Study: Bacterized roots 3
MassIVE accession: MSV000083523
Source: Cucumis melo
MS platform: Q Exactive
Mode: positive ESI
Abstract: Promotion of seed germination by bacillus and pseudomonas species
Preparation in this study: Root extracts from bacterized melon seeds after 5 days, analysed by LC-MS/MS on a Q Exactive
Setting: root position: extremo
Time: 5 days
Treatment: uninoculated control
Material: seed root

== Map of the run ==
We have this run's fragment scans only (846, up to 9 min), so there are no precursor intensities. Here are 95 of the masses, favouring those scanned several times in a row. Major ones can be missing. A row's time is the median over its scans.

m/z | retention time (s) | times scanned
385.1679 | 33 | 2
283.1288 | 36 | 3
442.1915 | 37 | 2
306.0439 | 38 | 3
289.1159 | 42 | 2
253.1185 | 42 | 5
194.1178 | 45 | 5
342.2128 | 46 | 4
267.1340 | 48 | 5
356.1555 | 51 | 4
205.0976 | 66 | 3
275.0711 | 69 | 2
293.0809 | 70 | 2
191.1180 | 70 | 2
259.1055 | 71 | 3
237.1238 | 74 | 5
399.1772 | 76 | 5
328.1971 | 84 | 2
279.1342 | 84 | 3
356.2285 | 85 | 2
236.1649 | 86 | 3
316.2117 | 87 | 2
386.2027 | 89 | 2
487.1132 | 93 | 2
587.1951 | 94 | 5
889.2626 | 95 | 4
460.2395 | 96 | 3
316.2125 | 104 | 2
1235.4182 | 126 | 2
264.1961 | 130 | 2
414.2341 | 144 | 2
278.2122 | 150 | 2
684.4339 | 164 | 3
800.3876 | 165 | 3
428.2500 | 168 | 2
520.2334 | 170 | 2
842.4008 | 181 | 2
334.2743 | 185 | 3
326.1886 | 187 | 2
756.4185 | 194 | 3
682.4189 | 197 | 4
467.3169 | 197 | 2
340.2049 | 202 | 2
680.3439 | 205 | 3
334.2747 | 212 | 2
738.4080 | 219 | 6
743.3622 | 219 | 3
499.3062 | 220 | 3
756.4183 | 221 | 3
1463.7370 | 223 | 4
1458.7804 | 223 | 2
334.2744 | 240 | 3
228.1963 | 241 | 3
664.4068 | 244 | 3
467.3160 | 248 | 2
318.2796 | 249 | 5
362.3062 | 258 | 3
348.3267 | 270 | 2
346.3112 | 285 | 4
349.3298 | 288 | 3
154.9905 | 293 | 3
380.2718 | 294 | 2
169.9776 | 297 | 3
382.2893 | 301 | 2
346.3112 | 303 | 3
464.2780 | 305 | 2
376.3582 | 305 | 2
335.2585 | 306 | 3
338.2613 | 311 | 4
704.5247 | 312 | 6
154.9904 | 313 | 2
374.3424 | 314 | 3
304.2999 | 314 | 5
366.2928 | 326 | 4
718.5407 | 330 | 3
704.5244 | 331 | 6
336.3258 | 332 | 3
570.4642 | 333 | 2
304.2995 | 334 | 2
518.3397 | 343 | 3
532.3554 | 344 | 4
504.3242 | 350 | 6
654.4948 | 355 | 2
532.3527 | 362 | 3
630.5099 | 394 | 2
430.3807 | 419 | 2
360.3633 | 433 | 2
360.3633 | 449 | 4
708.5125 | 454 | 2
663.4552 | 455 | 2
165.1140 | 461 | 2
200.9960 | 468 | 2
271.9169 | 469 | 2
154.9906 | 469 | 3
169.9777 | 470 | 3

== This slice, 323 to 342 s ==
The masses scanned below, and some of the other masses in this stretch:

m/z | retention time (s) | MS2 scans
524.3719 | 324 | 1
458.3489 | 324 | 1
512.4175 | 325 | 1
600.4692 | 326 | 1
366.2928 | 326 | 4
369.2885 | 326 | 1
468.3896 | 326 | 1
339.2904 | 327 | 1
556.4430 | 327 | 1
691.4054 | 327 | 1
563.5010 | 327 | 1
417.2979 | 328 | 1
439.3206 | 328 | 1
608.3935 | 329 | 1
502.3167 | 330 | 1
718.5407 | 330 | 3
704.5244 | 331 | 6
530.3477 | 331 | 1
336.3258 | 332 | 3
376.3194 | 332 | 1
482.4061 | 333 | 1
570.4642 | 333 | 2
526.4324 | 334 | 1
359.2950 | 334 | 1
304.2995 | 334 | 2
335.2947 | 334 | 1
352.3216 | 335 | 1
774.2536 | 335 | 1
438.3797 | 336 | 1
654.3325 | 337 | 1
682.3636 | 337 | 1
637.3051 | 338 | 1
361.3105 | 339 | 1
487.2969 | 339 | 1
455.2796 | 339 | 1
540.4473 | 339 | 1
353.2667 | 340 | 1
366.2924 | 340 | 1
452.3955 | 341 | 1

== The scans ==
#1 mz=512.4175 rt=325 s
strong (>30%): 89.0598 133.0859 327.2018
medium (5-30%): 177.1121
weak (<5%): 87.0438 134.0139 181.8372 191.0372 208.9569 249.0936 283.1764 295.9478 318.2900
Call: Ion C26H58NO8+, likely [M+NH4]+ of C26H54O8; structure open. Class: Organooxygen compounds.
Peak formulas, by exact mass:
- 327.2018 C14H31O8+
- 177.1121 C8H17O4+
- 133.0859 C6H13O3+
- 89.0598 C4H9O2+

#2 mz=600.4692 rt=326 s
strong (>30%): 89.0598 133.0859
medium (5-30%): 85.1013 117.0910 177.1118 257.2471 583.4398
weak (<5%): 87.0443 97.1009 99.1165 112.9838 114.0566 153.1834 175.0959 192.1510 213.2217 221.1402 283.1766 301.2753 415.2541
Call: Formula C30H62O10, ion [M+NH4]+. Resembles Polidocanol (CCCCCCCCCCCCOCCOCCOCCOCCOCCOCCOCCOCCOCCO) but not peak for peak; possibly an isomer. Chain isomers are possible.
Peak formulas, by exact mass:
- 415.2541 C18H39O10+
- 257.2471 C16H33O2+
- 213.2217 C14H29O+
- 177.1118 C8H17O4+
- 175.0959 C8H15O4+
- 133.0859 C6H13O3+
- 117.0910 C6H13O2+
- 99.1165 C7H15+
- 97.1009 C7H13+
- 89.0598 C4H9O2+
- 87.0443 C4H7O2+
- 85.1013 C6H13+

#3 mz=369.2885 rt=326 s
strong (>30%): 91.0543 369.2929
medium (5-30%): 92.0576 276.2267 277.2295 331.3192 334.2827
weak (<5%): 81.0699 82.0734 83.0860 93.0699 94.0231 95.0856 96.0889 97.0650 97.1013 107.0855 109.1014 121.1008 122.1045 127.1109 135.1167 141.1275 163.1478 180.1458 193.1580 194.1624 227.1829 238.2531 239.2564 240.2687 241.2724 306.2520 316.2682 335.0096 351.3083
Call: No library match. No confident formula. Fragments with one fitting formula: 95.0856 C7H11+, 91.0543 C7H7+, 81.0699 C6H9+.

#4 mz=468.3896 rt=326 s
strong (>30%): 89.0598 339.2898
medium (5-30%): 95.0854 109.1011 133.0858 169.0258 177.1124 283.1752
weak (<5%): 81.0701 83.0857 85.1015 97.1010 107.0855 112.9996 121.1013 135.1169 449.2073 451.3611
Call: [M+NH4]+ of C24H50O7; a weak lead is Hexaethylene glycol monododecyl ether, CCCCCCCCCCCCOCCOCCOCCOCCOCCOCCO or something close to it. Class: Organooxygen compounds. This scan alone may not settle the call.
Peak formulas, by exact mass:
- 339.2898 C21H39O3+
- 283.1752 C12H27O7+
- 121.1013 C9H13+
- 109.1011 C8H13+
- 95.0854 C7H11+
- 85.1015 C6H13+

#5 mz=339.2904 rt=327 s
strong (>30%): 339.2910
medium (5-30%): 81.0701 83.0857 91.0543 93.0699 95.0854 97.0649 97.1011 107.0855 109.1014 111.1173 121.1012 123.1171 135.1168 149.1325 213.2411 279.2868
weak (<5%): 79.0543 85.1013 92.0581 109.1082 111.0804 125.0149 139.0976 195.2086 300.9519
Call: Ion formula C21H39O3+; adduct and structure open. Possibly formed in the source.
Peak formulas, by exact mass:
- 339.2910 C21H39O3+ precursor
- 149.1325 C11H17+
- 135.1168 C10H15+
- 123.1171 C9H15+
- 121.1012 C9H13+
- 111.1173 C8H15+
- 111.0804 C7H11O+
- 109.1014 C8H13+
- 107.0855 C8H11+
- 97.1011 C7H13+
- 97.0649 C6H9O+
- 95.0854 C7H11+
- 93.0699 C7H9+
- 91.0543 C7H7+
- 85.1013 C6H13+
- 83.0857 C6H11+
- 81.0701 C6H9+
- 79.0543 C6H7+

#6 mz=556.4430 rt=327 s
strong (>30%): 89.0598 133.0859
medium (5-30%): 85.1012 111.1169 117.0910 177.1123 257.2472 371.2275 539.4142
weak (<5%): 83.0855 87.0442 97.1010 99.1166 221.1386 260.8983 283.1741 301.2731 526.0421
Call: [M+NH4]+ of C28H58O9; a weak lead is Octaethylene glycol monododecyl ether, CCCCCCCCCCCCOCCOCCOCCOCCOCCOCCOCCOCCO or something close to it. Class: Organooxygen compounds.
Peak formulas, by exact mass:
- 539.4142 C28H59O9+
- 371.2275 C16H35O9+
- 257.2472 C16H33O2+
- 177.1123 C8H17O4+
- 133.0859 C6H13O3+
- 117.0910 C6H13O2+
- 111.1169 C8H15+
- 89.0598 C4H9O2+
- 85.1012 C6H13+

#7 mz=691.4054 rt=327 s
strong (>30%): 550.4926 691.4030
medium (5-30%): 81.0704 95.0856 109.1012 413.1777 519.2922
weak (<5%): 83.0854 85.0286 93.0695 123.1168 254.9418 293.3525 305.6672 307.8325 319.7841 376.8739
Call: Tentative composition C36H60NaO11+.
Peak formulas, by exact mass:
- 691.4030 C36H60NaO11+ precursor
- 519.2922 C27H44NaO8+
- 413.1777 C18H30NaO9+
- 123.1168 C9H15+
- 109.1012 C8H13+
- 95.0856 C7H11+
- 93.0695 C7H9+
- 85.0286 C4H5O2+
- 83.0854 C6H11+
- 81.0704 C6H9+

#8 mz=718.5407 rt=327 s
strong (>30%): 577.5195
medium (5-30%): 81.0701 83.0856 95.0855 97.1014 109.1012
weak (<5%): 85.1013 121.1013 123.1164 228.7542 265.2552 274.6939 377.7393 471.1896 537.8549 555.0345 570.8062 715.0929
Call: Lipid: PE 34:1 (C39H76NO8P, [M+H]+).
Peak formulas, by exact mass:
- 577.5195 C37H69O4+
- 109.1012 C8H13+
- 97.1014 C7H13+
- 95.0855 C7H11+
- 85.1013 C6H13+
- 83.0856 C6H11+
- 81.0701 C6H9+

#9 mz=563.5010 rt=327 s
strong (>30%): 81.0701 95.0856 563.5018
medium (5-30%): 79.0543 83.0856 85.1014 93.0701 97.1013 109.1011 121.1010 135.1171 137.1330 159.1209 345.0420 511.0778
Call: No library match. Formula candidates: C31H67N2O6+ 0.22. Fragments with one fitting formula: 137.1330 C10H17+, 135.1171 C10H15+, 121.1010 C9H13+, 109.1011 C8H13+, 97.1013 C7H13+, 95.0856 C7H11+, 93.0701 C7H9+, 85.1014 C6H13+, 83.0856 C6H11+, 81.0701 C6H9+, 79.0543 C6H7+.

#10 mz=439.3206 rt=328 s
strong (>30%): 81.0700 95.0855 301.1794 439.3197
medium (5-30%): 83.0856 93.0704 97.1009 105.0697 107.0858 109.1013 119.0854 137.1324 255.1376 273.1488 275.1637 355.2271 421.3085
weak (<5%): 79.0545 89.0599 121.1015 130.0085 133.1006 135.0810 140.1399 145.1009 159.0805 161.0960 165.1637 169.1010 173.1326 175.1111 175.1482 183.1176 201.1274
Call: Tentative composition C29H43O3+. This scan alone may not settle the call.
Peak formulas, by exact mass:
- 439.3197 C29H43O3+ precursor
- 355.2271 C23H31O3+
- 301.1794 C19H25O3+
- 275.1637 C17H23O3+
- 273.1488 C17H21O3+
- 255.1376 C17H19O2+
- 201.1274 C14H17O+
- 183.1176 C14H15+
- 175.1482 C13H19+
- 175.1111 C12H15O+
- 173.1326 C13H17+
- 169.1010 C13H13+
- 165.1637 C12H21+
- 161.0960 C11H13O+
- 159.0805 C11H11O+
- 145.1009 C11H13+
- 137.1324 C10H17+
- 135.0810 C9H11O+
- 133.1006 C10H13+
- 121.1015 C9H13+
- 119.0854 C9H11+
- 109.1013 C8H13+
- 107.0858 C8H11+
- 105.0697 C8H9+
- 97.1009 C7H13+
- 95.0855 C7H11+
- 93.0704 C7H9+
- 83.0856 C6H11+
- 81.0700 C6H9+
- 79.0545 C6H7+

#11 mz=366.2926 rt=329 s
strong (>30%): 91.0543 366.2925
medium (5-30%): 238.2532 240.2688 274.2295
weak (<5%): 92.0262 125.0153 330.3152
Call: Ion C23H41ClN+, likely [M]+ of C23H41ClN; structure open. Class: Benzene and substituted derivatives.
Peak formulas, by exact mass:
- 366.2925 C23H41ClN+ precursor
- 330.3152 C23H40N+
- 274.2295 C16H33ClN+
- 240.2688 C16H34N+
- 238.2532 C16H32N+
- 125.0153 C7H6Cl+
- 92.0262 C3H7ClN+
- 91.0543 C7H7+
Chance of each structure for C23H41ClN [M]+:
- CCCCCCCCCCCCCC(Cl)[N+](C)(C)Cc1ccccc1 (in silico): 11%
- CCCCCCCCCCCCC(Cl)C[N+](C)(C)Cc1ccccc1 (in silico): 4%
- not listed: 85%

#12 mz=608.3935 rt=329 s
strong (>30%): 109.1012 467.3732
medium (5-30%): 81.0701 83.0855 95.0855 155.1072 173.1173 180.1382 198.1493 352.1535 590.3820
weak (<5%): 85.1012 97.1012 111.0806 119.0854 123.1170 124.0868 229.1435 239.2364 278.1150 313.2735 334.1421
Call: Ion formula C30H59NO9P+; adduct and structure open.
Peak formulas, by exact mass:
- 590.3820 C30H57NO8P+
- 467.3732 C28H51O5+
- 198.1493 C11H20NO2+
- 180.1382 C11H18NO+
- 173.1173 C9H17O3+
- 155.1072 C9H15O2+
- 109.1012 C8H13+
- 95.0855 C7H11+
- 85.1012 C6H13+
- 83.0855 C6H11+
- 81.0701 C6H9+

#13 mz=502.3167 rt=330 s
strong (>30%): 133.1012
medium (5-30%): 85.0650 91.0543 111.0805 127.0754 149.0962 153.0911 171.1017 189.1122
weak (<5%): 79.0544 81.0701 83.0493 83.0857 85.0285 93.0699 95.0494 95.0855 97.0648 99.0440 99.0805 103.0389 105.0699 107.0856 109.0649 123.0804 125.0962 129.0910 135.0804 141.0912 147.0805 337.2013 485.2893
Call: C29H40O6, [M+NH4]+: CCCc1ccc(C2OC(C(O)CO)C3OC(c4ccc(CCC)cc4)OC(CCC)C3O2)cc1 or an isomer (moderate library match).
Peak formulas, by exact mass:
- 485.2893 C29H41O6+
- 189.1122 C9H17O4+
- 171.1017 C9H15O3+
- 153.0911 C9H13O2+
- 149.0962 C10H13O+
- 147.0805 C10H11O+
- 133.1012 C10H13+
- 109.0649 C7H9O+
- 105.0699 C8H9+
- 91.0543 C7H7+
- 85.0650 C5H9O+
- 79.0544 C6H7+

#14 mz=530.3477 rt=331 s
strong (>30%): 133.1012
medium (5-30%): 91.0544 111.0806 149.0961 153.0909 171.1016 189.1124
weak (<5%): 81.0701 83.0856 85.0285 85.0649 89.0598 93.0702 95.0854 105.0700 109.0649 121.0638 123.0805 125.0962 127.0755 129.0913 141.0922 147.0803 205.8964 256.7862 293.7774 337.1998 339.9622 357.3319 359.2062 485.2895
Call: Ion C31H48NO6+, likely [M+NH4]+ of C31H44O6; structure open.
Peak formulas, by exact mass:
- 189.1124 C9H17O4+
- 171.1016 C9H15O3+
- 153.0909 C9H13O2+
- 149.0961 C10H13O+
- 133.1012 C10H13+
- 127.0755 C7H11O2+
- 111.0806 C7H11O+
- 91.0544 C7H7+
- 85.0649 C5H9O+

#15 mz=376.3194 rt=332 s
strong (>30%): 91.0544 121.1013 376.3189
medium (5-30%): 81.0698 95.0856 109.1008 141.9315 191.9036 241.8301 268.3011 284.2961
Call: Tentative composition C22H43NNaO2+. This ion alone may not settle the call.
Peak formulas, by exact mass:
- 376.3189 C22H43NNaO2+ precursor
- 121.1013 C9H13+
- 109.1008 C8H13+
- 95.0856 C7H11+
- 91.0544 C7H7+
- 81.0698 C6H9+

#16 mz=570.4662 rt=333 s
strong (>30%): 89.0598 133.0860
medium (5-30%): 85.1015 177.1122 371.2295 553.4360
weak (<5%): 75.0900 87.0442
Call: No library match. No confident formula. Fragments with one fitting formula: 133.0860 C6H13O3+, 89.0598 C4H9O2+, 85.1015 C6H13+.

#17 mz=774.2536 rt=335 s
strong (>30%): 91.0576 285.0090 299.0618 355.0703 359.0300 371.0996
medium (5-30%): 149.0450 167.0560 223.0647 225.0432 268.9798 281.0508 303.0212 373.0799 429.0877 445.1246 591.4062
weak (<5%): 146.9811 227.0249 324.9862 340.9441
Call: Likely siloxane background ion.

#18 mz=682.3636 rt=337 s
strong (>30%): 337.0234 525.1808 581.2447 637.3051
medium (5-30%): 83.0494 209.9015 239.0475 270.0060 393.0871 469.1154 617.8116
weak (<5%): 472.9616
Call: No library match. Formula candidates: C35H58NO8P2+ 0.22. Mass differences fit C2H7N to 637.3051. Fragments with one fitting formula: 83.0494 C5H7O+.

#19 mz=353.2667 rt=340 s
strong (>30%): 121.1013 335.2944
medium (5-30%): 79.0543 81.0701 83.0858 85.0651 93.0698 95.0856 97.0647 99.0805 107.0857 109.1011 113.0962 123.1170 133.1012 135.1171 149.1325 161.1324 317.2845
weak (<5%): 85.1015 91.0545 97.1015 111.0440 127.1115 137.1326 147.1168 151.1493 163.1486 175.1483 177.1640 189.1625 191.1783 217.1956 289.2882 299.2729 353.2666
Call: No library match. No confident formula. Fragments with one fitting formula: 161.1324 C12H17+, 149.1325 C11H17+, 135.1171 C10H15+, 133.1012 C10H13+, 123.1170 C9H15+, 121.1013 C9H13+, 113.0962 C7H13O+, 109.1011 C8H13+, 107.0857 C8H11+, 99.0805 C6H11O+, 97.0647 C6H9O+, 95.0856 C7H11+, 93.0698 C7H9+, 85.0651 C5H9O+, 83.0858 C6H11+, 81.0701 C6H9+, 79.0543 C6H7+.

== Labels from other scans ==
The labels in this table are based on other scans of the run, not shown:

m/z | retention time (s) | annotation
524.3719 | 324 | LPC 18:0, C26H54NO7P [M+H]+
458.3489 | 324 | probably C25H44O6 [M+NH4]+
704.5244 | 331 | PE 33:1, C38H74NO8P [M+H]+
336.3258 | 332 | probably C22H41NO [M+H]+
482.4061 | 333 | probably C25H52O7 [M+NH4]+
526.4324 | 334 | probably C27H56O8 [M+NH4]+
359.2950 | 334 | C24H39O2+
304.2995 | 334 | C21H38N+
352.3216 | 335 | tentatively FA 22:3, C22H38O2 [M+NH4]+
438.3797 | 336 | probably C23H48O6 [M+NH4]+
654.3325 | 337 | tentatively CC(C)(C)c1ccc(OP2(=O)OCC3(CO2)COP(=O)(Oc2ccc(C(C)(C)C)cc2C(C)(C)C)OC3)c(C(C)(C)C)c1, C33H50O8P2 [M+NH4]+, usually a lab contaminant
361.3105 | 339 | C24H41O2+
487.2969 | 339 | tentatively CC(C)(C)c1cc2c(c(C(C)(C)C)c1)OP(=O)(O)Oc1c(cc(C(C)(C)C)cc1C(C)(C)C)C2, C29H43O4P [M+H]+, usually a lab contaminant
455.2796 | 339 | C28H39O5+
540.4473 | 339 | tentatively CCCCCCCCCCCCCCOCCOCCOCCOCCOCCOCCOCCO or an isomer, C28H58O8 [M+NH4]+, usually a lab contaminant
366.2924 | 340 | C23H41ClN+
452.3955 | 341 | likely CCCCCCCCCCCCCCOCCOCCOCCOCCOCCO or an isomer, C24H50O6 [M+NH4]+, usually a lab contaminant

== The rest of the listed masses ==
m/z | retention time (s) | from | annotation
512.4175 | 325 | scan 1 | probably C26H54O8 [M+NH4]+
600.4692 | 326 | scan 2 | tentatively Polidocanol or an isomer, C30H62O10 [M+NH4]+, usually a lab contaminant
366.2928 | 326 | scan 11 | probably C23H41ClN [M]+
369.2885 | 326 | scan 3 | unknown
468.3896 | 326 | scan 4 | tentatively Hexaethylene glycol monododecyl ether or an isomer, C24H50O7 [M+NH4]+, usually a lab contaminant
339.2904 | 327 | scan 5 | C21H39O3+
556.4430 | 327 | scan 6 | tentatively Octaethylene glycol monododecyl ether or an isomer, C28H58O9 [M+NH4]+, usually a lab contaminant
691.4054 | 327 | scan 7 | tentatively C36H60NaO11+
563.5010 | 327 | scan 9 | unknown
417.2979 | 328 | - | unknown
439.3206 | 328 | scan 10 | tentatively C29H43O3+
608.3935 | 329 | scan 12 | C30H59NO9P+
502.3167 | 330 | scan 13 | tentatively CCCc1ccc(C2OC(C(O)CO)C3OC(c4ccc(CCC)cc4)OC(CCC)C3O2)cc1 or an isomer, C29H40O6 [M+NH4]+
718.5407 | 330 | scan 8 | PE 34:1, C39H76NO8P [M+H]+
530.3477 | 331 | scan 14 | probably C31H44O6 [M+NH4]+
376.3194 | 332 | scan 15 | tentatively C22H43NNaO2+
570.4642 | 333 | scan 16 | unknown
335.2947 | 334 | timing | probably [M+H]+ of the molecule that gives 352.3216 (tentatively FA 22:3)
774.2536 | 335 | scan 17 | probably a siloxane background ion
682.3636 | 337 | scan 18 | unknown
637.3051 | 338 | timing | probably [M+H]+ of the molecule that gives 654.3325 (C33H50O8P2), usually a lab contaminant
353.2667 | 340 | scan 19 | unknown

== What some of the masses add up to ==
- At 335 s, 2 masses probably come from one molecule, tentatively FA 22:3 (C22H38O2): 352.3216 [M+NH4]+ and 335.2947 [M+H]+.
- At 337 s, 2 masses probably come from one molecule, tentatively CC(C)(C)c1ccc(OP2(=O)OCC3(CO2)COP(=O)(Oc2ccc(C(C)(C)C)cc2C(C)(C)C)OC3)c(C(C)(C)C)c1 (C33H50O8P2), usually a lab contaminant: 654.3325 [M+NH4]+ and 637.3051 [M+H]+.